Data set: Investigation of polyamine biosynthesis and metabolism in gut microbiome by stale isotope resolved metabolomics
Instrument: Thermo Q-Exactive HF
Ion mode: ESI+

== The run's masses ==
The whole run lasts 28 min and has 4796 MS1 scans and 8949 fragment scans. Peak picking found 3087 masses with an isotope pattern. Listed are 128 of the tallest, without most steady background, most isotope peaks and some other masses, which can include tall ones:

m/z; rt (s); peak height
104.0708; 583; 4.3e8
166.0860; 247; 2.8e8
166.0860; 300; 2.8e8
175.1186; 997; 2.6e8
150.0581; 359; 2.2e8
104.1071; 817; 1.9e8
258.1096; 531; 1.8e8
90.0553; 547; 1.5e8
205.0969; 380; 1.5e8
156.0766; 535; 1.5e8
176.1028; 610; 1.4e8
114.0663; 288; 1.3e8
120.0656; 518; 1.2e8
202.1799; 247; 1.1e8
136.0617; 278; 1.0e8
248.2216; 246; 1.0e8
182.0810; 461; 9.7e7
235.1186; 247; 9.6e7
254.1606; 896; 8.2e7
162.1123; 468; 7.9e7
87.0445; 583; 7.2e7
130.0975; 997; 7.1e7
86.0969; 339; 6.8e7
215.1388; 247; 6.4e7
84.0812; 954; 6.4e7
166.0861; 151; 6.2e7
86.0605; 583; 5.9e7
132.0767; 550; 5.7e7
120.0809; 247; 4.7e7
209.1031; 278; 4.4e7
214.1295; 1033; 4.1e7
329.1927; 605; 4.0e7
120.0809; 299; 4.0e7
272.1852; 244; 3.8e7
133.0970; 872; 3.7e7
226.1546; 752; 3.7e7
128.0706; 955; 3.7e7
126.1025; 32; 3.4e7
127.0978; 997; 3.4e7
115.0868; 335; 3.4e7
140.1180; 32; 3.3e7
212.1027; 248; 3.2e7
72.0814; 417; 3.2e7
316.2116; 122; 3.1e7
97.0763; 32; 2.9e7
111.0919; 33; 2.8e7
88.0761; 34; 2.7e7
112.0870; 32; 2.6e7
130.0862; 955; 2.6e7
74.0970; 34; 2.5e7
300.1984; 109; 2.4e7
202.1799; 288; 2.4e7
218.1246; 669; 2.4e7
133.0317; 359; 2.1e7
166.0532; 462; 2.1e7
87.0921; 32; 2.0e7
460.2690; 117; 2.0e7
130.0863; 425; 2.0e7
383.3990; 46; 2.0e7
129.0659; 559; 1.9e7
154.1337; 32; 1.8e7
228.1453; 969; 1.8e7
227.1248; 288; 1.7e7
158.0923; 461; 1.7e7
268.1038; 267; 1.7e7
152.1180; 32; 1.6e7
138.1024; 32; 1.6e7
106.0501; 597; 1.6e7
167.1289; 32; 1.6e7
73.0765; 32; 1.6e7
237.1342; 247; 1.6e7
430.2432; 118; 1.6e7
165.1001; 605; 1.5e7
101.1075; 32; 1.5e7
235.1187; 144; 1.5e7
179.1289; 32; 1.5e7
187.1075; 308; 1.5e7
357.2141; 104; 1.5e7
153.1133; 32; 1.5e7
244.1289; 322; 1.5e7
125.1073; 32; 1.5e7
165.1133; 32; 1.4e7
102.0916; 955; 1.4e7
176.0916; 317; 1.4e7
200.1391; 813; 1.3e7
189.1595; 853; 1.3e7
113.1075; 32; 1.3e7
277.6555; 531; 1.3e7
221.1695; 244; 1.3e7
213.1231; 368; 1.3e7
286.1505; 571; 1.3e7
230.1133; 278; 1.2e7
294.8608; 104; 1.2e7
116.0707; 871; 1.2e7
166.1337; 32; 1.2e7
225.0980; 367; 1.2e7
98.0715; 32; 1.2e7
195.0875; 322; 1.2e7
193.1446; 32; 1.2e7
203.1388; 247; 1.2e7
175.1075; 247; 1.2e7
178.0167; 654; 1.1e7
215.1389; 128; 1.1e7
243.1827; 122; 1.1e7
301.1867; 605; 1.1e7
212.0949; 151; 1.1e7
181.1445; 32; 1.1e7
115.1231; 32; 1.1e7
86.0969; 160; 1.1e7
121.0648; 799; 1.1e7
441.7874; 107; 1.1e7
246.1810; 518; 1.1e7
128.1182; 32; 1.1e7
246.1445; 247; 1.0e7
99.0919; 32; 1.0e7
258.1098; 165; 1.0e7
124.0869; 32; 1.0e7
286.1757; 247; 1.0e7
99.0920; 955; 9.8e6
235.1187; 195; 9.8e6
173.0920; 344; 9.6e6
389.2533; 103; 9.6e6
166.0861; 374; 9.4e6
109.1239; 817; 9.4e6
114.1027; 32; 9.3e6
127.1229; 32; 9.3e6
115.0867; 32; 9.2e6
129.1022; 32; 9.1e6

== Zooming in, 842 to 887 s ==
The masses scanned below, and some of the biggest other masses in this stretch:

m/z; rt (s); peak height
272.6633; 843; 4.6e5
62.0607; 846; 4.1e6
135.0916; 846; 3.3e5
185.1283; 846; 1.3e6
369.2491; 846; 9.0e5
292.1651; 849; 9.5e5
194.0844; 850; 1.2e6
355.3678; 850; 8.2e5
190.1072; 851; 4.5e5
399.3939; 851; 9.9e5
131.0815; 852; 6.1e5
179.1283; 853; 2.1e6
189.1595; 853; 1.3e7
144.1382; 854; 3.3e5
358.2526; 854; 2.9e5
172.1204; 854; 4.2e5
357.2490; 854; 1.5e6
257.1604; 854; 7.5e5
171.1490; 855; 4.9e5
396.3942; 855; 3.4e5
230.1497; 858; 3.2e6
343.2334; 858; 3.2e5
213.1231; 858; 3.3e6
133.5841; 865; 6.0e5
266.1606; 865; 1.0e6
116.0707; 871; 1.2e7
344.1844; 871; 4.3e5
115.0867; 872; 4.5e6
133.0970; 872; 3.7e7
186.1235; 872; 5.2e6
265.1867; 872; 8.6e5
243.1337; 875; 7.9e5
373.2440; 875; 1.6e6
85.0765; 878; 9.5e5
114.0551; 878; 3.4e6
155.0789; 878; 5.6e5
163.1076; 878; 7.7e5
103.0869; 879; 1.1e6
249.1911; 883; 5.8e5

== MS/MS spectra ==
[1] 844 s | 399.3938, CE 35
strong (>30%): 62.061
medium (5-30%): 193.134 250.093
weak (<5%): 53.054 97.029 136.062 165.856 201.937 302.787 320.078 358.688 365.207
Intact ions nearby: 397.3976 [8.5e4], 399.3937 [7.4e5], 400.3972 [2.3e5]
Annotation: Low-mass fragments fit 62.061 C2H8NO+. Candidate ion formulas, none certain: C24H51N2O2+, score 0.68. Top candidate: [M+H]+ of C24H50N2O2. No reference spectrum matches.

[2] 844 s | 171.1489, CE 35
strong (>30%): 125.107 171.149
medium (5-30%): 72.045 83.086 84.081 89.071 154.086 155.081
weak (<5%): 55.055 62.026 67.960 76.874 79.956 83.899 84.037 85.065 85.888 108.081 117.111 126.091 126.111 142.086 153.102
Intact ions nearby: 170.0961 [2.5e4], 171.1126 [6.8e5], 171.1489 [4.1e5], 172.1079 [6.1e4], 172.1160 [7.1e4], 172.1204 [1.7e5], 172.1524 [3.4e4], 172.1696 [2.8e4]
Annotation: Likely formula C9H18N2O ([M+H]+, ion C9H19N2O+). The spectrum may be mixed.
Peak formulas, by exact mass:
- m/z 72.045 C3H6NO+ (C6H13N lost)
- m/z 83.086 C6H11+ (C3H8N2O lost)
- m/z 84.081 C5H10N+ (C4H9NO lost)
- m/z 89.071 C3H9N2O+ (C6H10 lost)
- m/z 125.107 C7H13N2+ (C2H6O lost)
- m/z 126.091 C7H12NO+ (C2H7N lost)
- m/z 171.149 C9H19N2O+ (precursor)

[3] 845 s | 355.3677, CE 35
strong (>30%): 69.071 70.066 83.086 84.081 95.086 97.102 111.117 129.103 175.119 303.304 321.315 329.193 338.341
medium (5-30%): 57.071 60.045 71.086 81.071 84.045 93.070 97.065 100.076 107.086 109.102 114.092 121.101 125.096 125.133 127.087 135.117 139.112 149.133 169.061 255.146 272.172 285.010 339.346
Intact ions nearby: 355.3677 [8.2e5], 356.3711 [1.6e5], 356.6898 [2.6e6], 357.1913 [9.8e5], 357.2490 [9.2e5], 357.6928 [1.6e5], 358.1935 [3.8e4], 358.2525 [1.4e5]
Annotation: Likely formula C22H43NO ([M+NH4]+, ion C22H47N2O+).
Peak formulas, by exact mass:
- m/z 57.071 C4H9+
- m/z 60.045 C2H6NO+
- m/z 69.071 C5H9+
- m/z 70.066 C4H8N+
- m/z 71.086 C5H11+
- m/z 81.071 C6H9+
- m/z 83.086 C6H11+
- m/z 84.045 C4H6NO+
- m/z 84.081 C5H10N+
- m/z 93.070 C7H9+
- m/z 95.086 C7H11+
- m/z 97.065 C6H9O+
- m/z 97.102 C7H13+
- m/z 100.076 C5H10NO+
- m/z 107.086 C8H11+
- m/z 109.102 C8H13+
- m/z 111.117 C8H15+
- m/z 114.092 C6H12NO+
- m/z 121.101 C9H13+
- m/z 125.096 C8H13O+
- m/z 125.133 C9H17+
- m/z 129.103 C6H13N2O+
- m/z 135.117 C10H15+
- m/z 139.112 C9H15O+
- m/z 149.133 C11H17+
- m/z 338.341 C22H44NO+ (NH3 lost)

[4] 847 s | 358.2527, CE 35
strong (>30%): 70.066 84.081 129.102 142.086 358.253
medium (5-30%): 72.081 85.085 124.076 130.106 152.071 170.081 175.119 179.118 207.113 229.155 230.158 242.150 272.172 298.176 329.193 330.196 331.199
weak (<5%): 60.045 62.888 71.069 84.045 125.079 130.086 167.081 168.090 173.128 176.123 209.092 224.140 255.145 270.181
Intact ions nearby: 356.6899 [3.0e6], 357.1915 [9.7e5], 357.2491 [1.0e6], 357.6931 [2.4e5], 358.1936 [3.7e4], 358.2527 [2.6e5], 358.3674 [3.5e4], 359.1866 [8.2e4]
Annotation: Low-mass fragments fit 152.071 C8H10NO2+, 142.086 C7H12NO2+, 130.086 C6H12NO2+, 129.102 C6H13N2O+, 124.076 C7H10NO+, 84.081 C5H10N+, 84.045 C4H6NO+, 72.081 C4H10N+, 70.066 C4H8N+, 60.045 C2H6NO+. Often a marker: 84.081 (lysine or pipecolate immonium), 70.066 (proline immonium); isomers are possible. Formula: undetermined. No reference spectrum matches. The spectrum may be mixed.

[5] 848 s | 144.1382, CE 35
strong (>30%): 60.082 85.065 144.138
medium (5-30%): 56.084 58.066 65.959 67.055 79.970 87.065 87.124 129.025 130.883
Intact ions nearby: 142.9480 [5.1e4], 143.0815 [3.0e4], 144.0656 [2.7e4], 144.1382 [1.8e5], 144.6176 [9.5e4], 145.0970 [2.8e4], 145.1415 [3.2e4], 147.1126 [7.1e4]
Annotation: Composition C8H18NO+; not identified further.
Peak formulas, by exact mass:
- m/z 58.066 C3H8N+ (C5H10O lost)
- m/z 60.082 C3H10N+ (C5H8O lost)
- m/z 67.055 C5H7+
- m/z 85.065 C5H9O+ (C3H9N lost)
- m/z 144.138 C8H18NO+ (precursor)
Candidates for C8H18NO [M]+, with the chance of each:
- N,N,N-trimethyl-N-(4-oxopentyl)ammonium, CC(=O)CCC[N+](C)(C)C, p=0.11
- trimethyl(5-oxopentyl)azanium, C[N+](C)(C)CCCCC=O, p=0.08
- CC(=O)C(C)C[N+](C)(C)C (in silico), p=0.06
- none of these, p=0.75

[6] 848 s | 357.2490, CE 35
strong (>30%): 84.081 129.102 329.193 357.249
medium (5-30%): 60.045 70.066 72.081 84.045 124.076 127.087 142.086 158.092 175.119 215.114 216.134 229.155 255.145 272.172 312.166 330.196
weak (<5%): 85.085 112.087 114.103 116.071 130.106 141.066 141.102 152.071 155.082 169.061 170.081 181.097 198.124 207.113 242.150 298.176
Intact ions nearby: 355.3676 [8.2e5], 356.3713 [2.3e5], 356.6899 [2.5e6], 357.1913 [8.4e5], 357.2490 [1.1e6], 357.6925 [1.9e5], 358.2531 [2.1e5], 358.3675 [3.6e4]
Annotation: Tentative composition C17H33N4O4+. The call may need more than this one scan. The spectrum may be mixed.
Peak formulas, by exact mass:
- m/z 60.045 C2H6NO+
- m/z 70.066 C4H8N+
- m/z 72.081 C4H10N+
- m/z 84.045 C4H6NO+
- m/z 84.081 C5H10N+
- m/z 116.071 C5H10NO2+
- m/z 124.076 C7H10NO+
- m/z 127.087 C6H11N2O+
- m/z 129.102 C6H13N2O+
- m/z 141.066 C6H9N2O2+
- m/z 142.086 C7H12NO2+
- m/z 152.071 C8H10NO2+
- m/z 155.082 C7H11N2O2+
- m/z 158.092 C6H12N3O2+ (C11H21NO2 lost)
- m/z 169.061 C7H9N2O3+ (C10H24N2O lost)
- m/z 170.081 C8H12NO3+ (C9H21N3O lost)
- m/z 175.119 C6H15N4O2+ (C11H18O2 lost)
- m/z 181.097 C9H13N2O2+ (C8H20N2O2 lost)
- m/z 198.124 C9H16N3O2+ (C8H17NO2 lost)
- m/z 215.114 C8H15N4O3+ (C9H18O lost)
- m/z 216.134 C9H18N3O3+ (C8H15NO lost)
- m/z 229.155 C11H21N2O3+ (C6H12N2O lost)
- m/z 242.150 C11H20N3O3+ (C6H13NO lost)
- m/z 255.145 C11H19N4O3+ (C6H14O lost)
- m/z 298.176 C14H24N3O4+ (C3H9N lost)
- m/z 357.249 C17H33N4O4+ (precursor)

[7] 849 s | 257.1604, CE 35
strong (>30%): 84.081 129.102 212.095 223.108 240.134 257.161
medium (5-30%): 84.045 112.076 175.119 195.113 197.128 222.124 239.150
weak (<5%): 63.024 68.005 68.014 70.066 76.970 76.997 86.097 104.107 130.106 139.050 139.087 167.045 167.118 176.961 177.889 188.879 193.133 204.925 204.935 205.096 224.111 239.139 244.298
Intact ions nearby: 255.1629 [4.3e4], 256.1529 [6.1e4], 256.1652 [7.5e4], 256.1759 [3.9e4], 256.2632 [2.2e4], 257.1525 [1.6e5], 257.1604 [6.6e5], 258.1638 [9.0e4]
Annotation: Composition C11H21N4O3+; not identified further. Likely class: Carboxylic acids and derivatives.
Peak formulas, by exact mass:
- m/z 84.045 C4H6NO+ (C7H15N3O2 lost)
- m/z 84.081 C5H10N+ (C6H11N3O3 lost)
- m/z 112.076 C6H10NO+ (C5H11N3O2 lost)
- m/z 129.102 C6H13N2O+ (C5H8N2O2 lost)
- m/z 167.118 C9H15N2O+ (C2H6N2O2 lost)
- m/z 175.119 C6H15N4O2+ (C5H6O lost)
- m/z 195.113 C10H15N2O2+ (CH6N2O lost)
- m/z 197.128 C10H17N2O2+ (CH4N2O lost)
- m/z 222.124 C11H16N3O2+ (H2O + NH3 lost)
- m/z 239.150 C11H19N4O2+ (H2O lost)
- m/z 257.161 C11H21N4O3+ (precursor)
Candidates, with the chance of each:
- NCCCCC1NC(=O)C(CCC(N)=O)NC1=O as [M+H]+ (in silico), p=0.06
- NC(=O)CCC(N)C(=O)NC1CCCCNC1=O as [M+H]+ (in silico), p=0.05
- Gln-Lys, NCCCCC(NC(=O)C(N)CCC(N)=O)C(=O)O as [M+H-H2O]+, p=0.04
- none of these, p=0.85

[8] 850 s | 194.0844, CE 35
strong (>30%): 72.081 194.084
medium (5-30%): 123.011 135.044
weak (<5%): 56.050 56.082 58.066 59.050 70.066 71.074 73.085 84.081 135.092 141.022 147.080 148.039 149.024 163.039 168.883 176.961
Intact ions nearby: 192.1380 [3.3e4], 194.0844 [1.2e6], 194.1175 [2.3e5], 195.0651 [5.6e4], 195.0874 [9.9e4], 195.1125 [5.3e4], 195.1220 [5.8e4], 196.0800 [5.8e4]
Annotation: Tentative composition C7H16NO3S+.
Peak formulas, by exact mass:
- m/z 70.066 C4H8N+ (C3H8O3S lost)
- m/z 72.081 C4H10N+ (C3H6O3S lost)
- m/z 123.011 C3H7O3S+ (C4H9N lost)
- m/z 194.084 C7H16NO3S+ (precursor)

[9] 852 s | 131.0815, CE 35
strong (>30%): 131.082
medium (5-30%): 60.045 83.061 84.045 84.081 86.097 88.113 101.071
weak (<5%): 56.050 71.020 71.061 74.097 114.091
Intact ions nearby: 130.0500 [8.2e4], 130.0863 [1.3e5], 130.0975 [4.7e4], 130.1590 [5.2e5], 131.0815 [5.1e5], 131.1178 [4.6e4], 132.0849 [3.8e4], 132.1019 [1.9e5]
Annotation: Composition C5H11N2O2+; not identified further.
Peak formulas, by exact mass:
- m/z 56.050 C3H6N+ (C2H5NO2 lost)
- m/z 60.045 C2H6NO+ (C3H5NO lost)
- m/z 71.061 C3H7N2+ (C2H4O2 lost)
- m/z 83.061 C4H7N2+ (CH4O2 lost)
- m/z 84.045 C4H6NO+ (CH5NO lost)
- m/z 101.071 C4H9N2O+ (CH2O lost)
- m/z 131.082 C5H11N2O2+ (precursor)

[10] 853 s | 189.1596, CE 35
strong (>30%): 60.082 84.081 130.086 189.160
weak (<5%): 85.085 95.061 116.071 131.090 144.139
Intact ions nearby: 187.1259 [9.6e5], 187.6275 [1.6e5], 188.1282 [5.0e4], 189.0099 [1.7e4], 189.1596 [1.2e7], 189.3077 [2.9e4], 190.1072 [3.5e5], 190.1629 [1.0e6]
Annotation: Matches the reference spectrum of Nepsilon,nepsilon,nepsilon-trimethyllysine. Formula C9H20N2O2, ion [M+H]+, structure [O-]C(=O)C(N)CCCC[N+](C)(C)C. Belongs to Organic acids and derivatives > Carboxylic acids and derivatives.
Peak formulas, by exact mass:
- m/z 60.082 C3H10N+ protonated trimethylamine
- m/z 84.081 C5H10N+ (C4H11NO2 lost)
- m/z 130.086 C6H12NO2+ (C3H9N lost)
- m/z 144.139 C8H18NO+ (CH3NO lost)
- m/z 189.160 C9H21N2O2+ (precursor)

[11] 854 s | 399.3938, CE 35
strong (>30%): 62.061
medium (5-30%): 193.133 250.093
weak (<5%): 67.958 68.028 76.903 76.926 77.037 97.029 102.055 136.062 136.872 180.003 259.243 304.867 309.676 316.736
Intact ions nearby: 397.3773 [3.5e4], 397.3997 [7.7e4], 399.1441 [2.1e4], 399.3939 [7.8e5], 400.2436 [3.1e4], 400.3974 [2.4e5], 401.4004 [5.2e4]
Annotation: Candidate ion formulas, none certain: C24H51N2O2+, score 0.51. Top candidate: [M+H]+ of C24H50N2O2. If C24H51N2O2+: fragment formulas: 97.029 C5H5O2+, 62.061 C2H8NO+. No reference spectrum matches.

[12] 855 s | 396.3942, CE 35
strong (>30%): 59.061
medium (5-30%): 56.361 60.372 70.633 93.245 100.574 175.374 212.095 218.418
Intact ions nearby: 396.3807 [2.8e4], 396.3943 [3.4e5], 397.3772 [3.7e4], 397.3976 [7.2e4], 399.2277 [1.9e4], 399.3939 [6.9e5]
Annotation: Composition C24H50N3O+; not identified further. This ion alone may not settle the call.
Peak formulas, by exact mass:
- m/z 59.061 C2H7N2+

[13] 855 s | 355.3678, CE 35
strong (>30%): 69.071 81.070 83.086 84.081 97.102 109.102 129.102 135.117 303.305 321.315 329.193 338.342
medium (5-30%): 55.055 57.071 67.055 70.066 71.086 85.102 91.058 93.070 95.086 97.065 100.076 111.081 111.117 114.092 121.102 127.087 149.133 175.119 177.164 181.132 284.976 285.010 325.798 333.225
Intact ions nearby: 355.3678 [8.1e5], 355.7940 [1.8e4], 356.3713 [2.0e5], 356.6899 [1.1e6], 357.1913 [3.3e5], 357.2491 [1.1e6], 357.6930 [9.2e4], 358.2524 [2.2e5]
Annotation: Composition C22H47N2O+; not identified further.
Peak formulas, by exact mass:
- m/z 55.055 C4H7+
- m/z 57.071 C4H9+
- m/z 67.055 C5H7+
- m/z 69.071 C5H9+
- m/z 70.066 C4H8N+
- m/z 71.086 C5H11+
- m/z 81.070 C6H9+
- m/z 83.086 C6H11+
- m/z 84.081 C5H10N+
- m/z 85.102 C6H13+
- m/z 93.070 C7H9+
- m/z 95.086 C7H11+
- m/z 97.065 C6H9O+
- m/z 97.102 C7H13+
- m/z 100.076 C5H10NO+
- m/z 109.102 C8H13+
- m/z 111.081 C7H11O+
- m/z 111.117 C8H15+
- m/z 114.092 C6H12NO+
- m/z 121.102 C9H13+
- m/z 129.102 C6H13N2O+
- m/z 135.117 C10H15+
- m/z 149.133 C11H17+
- m/z 177.164 C13H21+
- m/z 338.342 C22H44NO+ (NH3 lost)

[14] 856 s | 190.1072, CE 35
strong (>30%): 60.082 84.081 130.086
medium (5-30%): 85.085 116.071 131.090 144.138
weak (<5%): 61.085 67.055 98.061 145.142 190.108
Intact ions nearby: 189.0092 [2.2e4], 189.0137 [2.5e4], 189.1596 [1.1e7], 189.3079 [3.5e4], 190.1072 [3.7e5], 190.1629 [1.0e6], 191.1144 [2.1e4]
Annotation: Composition C8H16NO4+; not identified further.
Peak formulas, by exact mass:
- m/z 60.082 C3H10N+ (C5H6O4 lost)
- m/z 84.081 C5H10N+ (C3H6O4 lost)
- m/z 116.071 C5H10NO2+ (C3H6O2 lost)
- m/z 130.086 C6H12NO2+ (C2H4O2 lost)
- m/z 190.108 C8H16NO4+ (precursor)

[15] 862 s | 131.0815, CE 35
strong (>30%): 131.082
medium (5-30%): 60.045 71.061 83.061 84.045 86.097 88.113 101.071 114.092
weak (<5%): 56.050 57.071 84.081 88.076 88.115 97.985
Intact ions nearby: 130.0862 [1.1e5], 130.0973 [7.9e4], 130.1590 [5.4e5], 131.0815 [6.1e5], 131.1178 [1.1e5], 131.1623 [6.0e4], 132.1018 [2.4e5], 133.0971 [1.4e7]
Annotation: Composition C5H11N2O2+; not identified further.
Peak formulas, by exact mass:
- m/z 56.050 C3H6N+ (C2H5NO2 lost)
- m/z 57.071 C4H9+ (CH2N2O2 lost)
- m/z 60.045 C2H6NO+ (C3H5NO lost)
- m/z 71.061 C3H7N2+ (C2H4O2 lost)
- m/z 83.061 C4H7N2+ (CH4O2 lost)
- m/z 84.045 C4H6NO+ (CH5NO lost)
- m/z 88.076 C4H10NO+ (HNCO lost)
- m/z 101.071 C4H9N2O+ (CH2O lost)
- m/z 131.082 C5H11N2O2+ (precursor)

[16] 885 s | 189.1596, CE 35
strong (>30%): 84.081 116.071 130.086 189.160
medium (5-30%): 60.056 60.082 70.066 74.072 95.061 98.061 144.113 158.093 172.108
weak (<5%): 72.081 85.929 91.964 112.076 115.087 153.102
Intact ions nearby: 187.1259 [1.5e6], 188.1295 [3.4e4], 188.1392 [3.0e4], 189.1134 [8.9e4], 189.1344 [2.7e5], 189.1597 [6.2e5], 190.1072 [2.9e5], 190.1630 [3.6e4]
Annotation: Composition C9H21N2O2+; not identified further. Likely class: Carboxylic acids and derivatives.
Peak formulas, by exact mass:
- m/z 60.082 C3H10N+ (C6H11NO2 lost)
- m/z 70.066 C4H8N+ (C5H13NO2 lost)
- m/z 84.081 C5H10N+ (C4H11NO2 lost)
- m/z 95.061 C5H7N2+
- m/z 98.061 C5H8NO+
- m/z 116.071 C5H10NO2+ (C4H11N lost)
- m/z 130.086 C6H12NO2+ (C3H9N lost)
- m/z 189.160 C9H21N2O2+ (precursor)

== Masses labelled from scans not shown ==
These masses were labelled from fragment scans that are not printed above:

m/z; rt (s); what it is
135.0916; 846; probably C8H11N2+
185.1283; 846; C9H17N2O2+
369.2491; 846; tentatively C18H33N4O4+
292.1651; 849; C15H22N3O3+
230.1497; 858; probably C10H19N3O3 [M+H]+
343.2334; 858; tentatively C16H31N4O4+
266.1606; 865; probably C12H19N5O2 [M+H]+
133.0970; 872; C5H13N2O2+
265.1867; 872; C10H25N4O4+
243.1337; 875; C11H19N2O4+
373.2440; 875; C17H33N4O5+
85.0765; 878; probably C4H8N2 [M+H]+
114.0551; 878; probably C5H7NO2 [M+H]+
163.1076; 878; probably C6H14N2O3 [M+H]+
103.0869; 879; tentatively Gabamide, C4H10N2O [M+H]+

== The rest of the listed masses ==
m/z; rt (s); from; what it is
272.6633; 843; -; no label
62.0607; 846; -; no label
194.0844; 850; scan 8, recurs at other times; tentatively C7H16NO3S+ (perhaps background, or a peak's tail)
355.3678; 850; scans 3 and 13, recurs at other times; probably C22H43NO [M+NH4]+ (perhaps background, or a peak's tail)
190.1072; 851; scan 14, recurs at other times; C8H16NO4+ (perhaps background, or a peak's tail)
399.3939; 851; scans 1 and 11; no label
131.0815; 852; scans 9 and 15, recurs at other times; C5H11N2O2+ (perhaps background, or a peak's tail)
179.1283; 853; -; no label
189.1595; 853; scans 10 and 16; putatively Nepsilon,nepsilon,nepsilon-trimethyllysine, C9H20N2O2 [M+H]+
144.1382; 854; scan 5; C8H18NO+
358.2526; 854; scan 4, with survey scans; probably an isotope peak of 357.2490
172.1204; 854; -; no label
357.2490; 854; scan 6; tentatively C17H33N4O4+ (the spectrum may be mixed)
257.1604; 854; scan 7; C11H21N4O3+
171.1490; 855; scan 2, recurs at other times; probably C9H18N2O [M+H]+ (the spectrum may be mixed) (perhaps background, or a peak's tail)
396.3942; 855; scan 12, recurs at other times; probably C24H50N3O+ (perhaps background, or a peak's tail)
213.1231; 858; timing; probably [M+H-NH3]+ of the molecule that gives 230.1497 (C10H19N3O3)
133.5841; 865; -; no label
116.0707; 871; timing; probably [M+H-NH3]+ of the molecule that gives 133.0970 (C5H12N2O2)
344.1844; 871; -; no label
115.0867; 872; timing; probably [M+H-H2O]+ of the molecule that gives 133.0970 (C5H12N2O2)
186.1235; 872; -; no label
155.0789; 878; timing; probably [M+Na]+ of the molecule that gives 133.0970 (C5H12N2O2)
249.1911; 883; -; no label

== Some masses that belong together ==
- At 858 s, 2 masses probably come from one molecule, C10H19N3O3: 230.1497 [M+H]+ and 213.1231 [M+H-NH3]+.
- At 872 s, 4 masses probably come from one molecule, C5H12N2O2: 133.0970 [M+H]+, 155.0789 [M+Na]+, 115.0867 [M+H-H2O]+ and 116.0707 [M+H-NH3]+.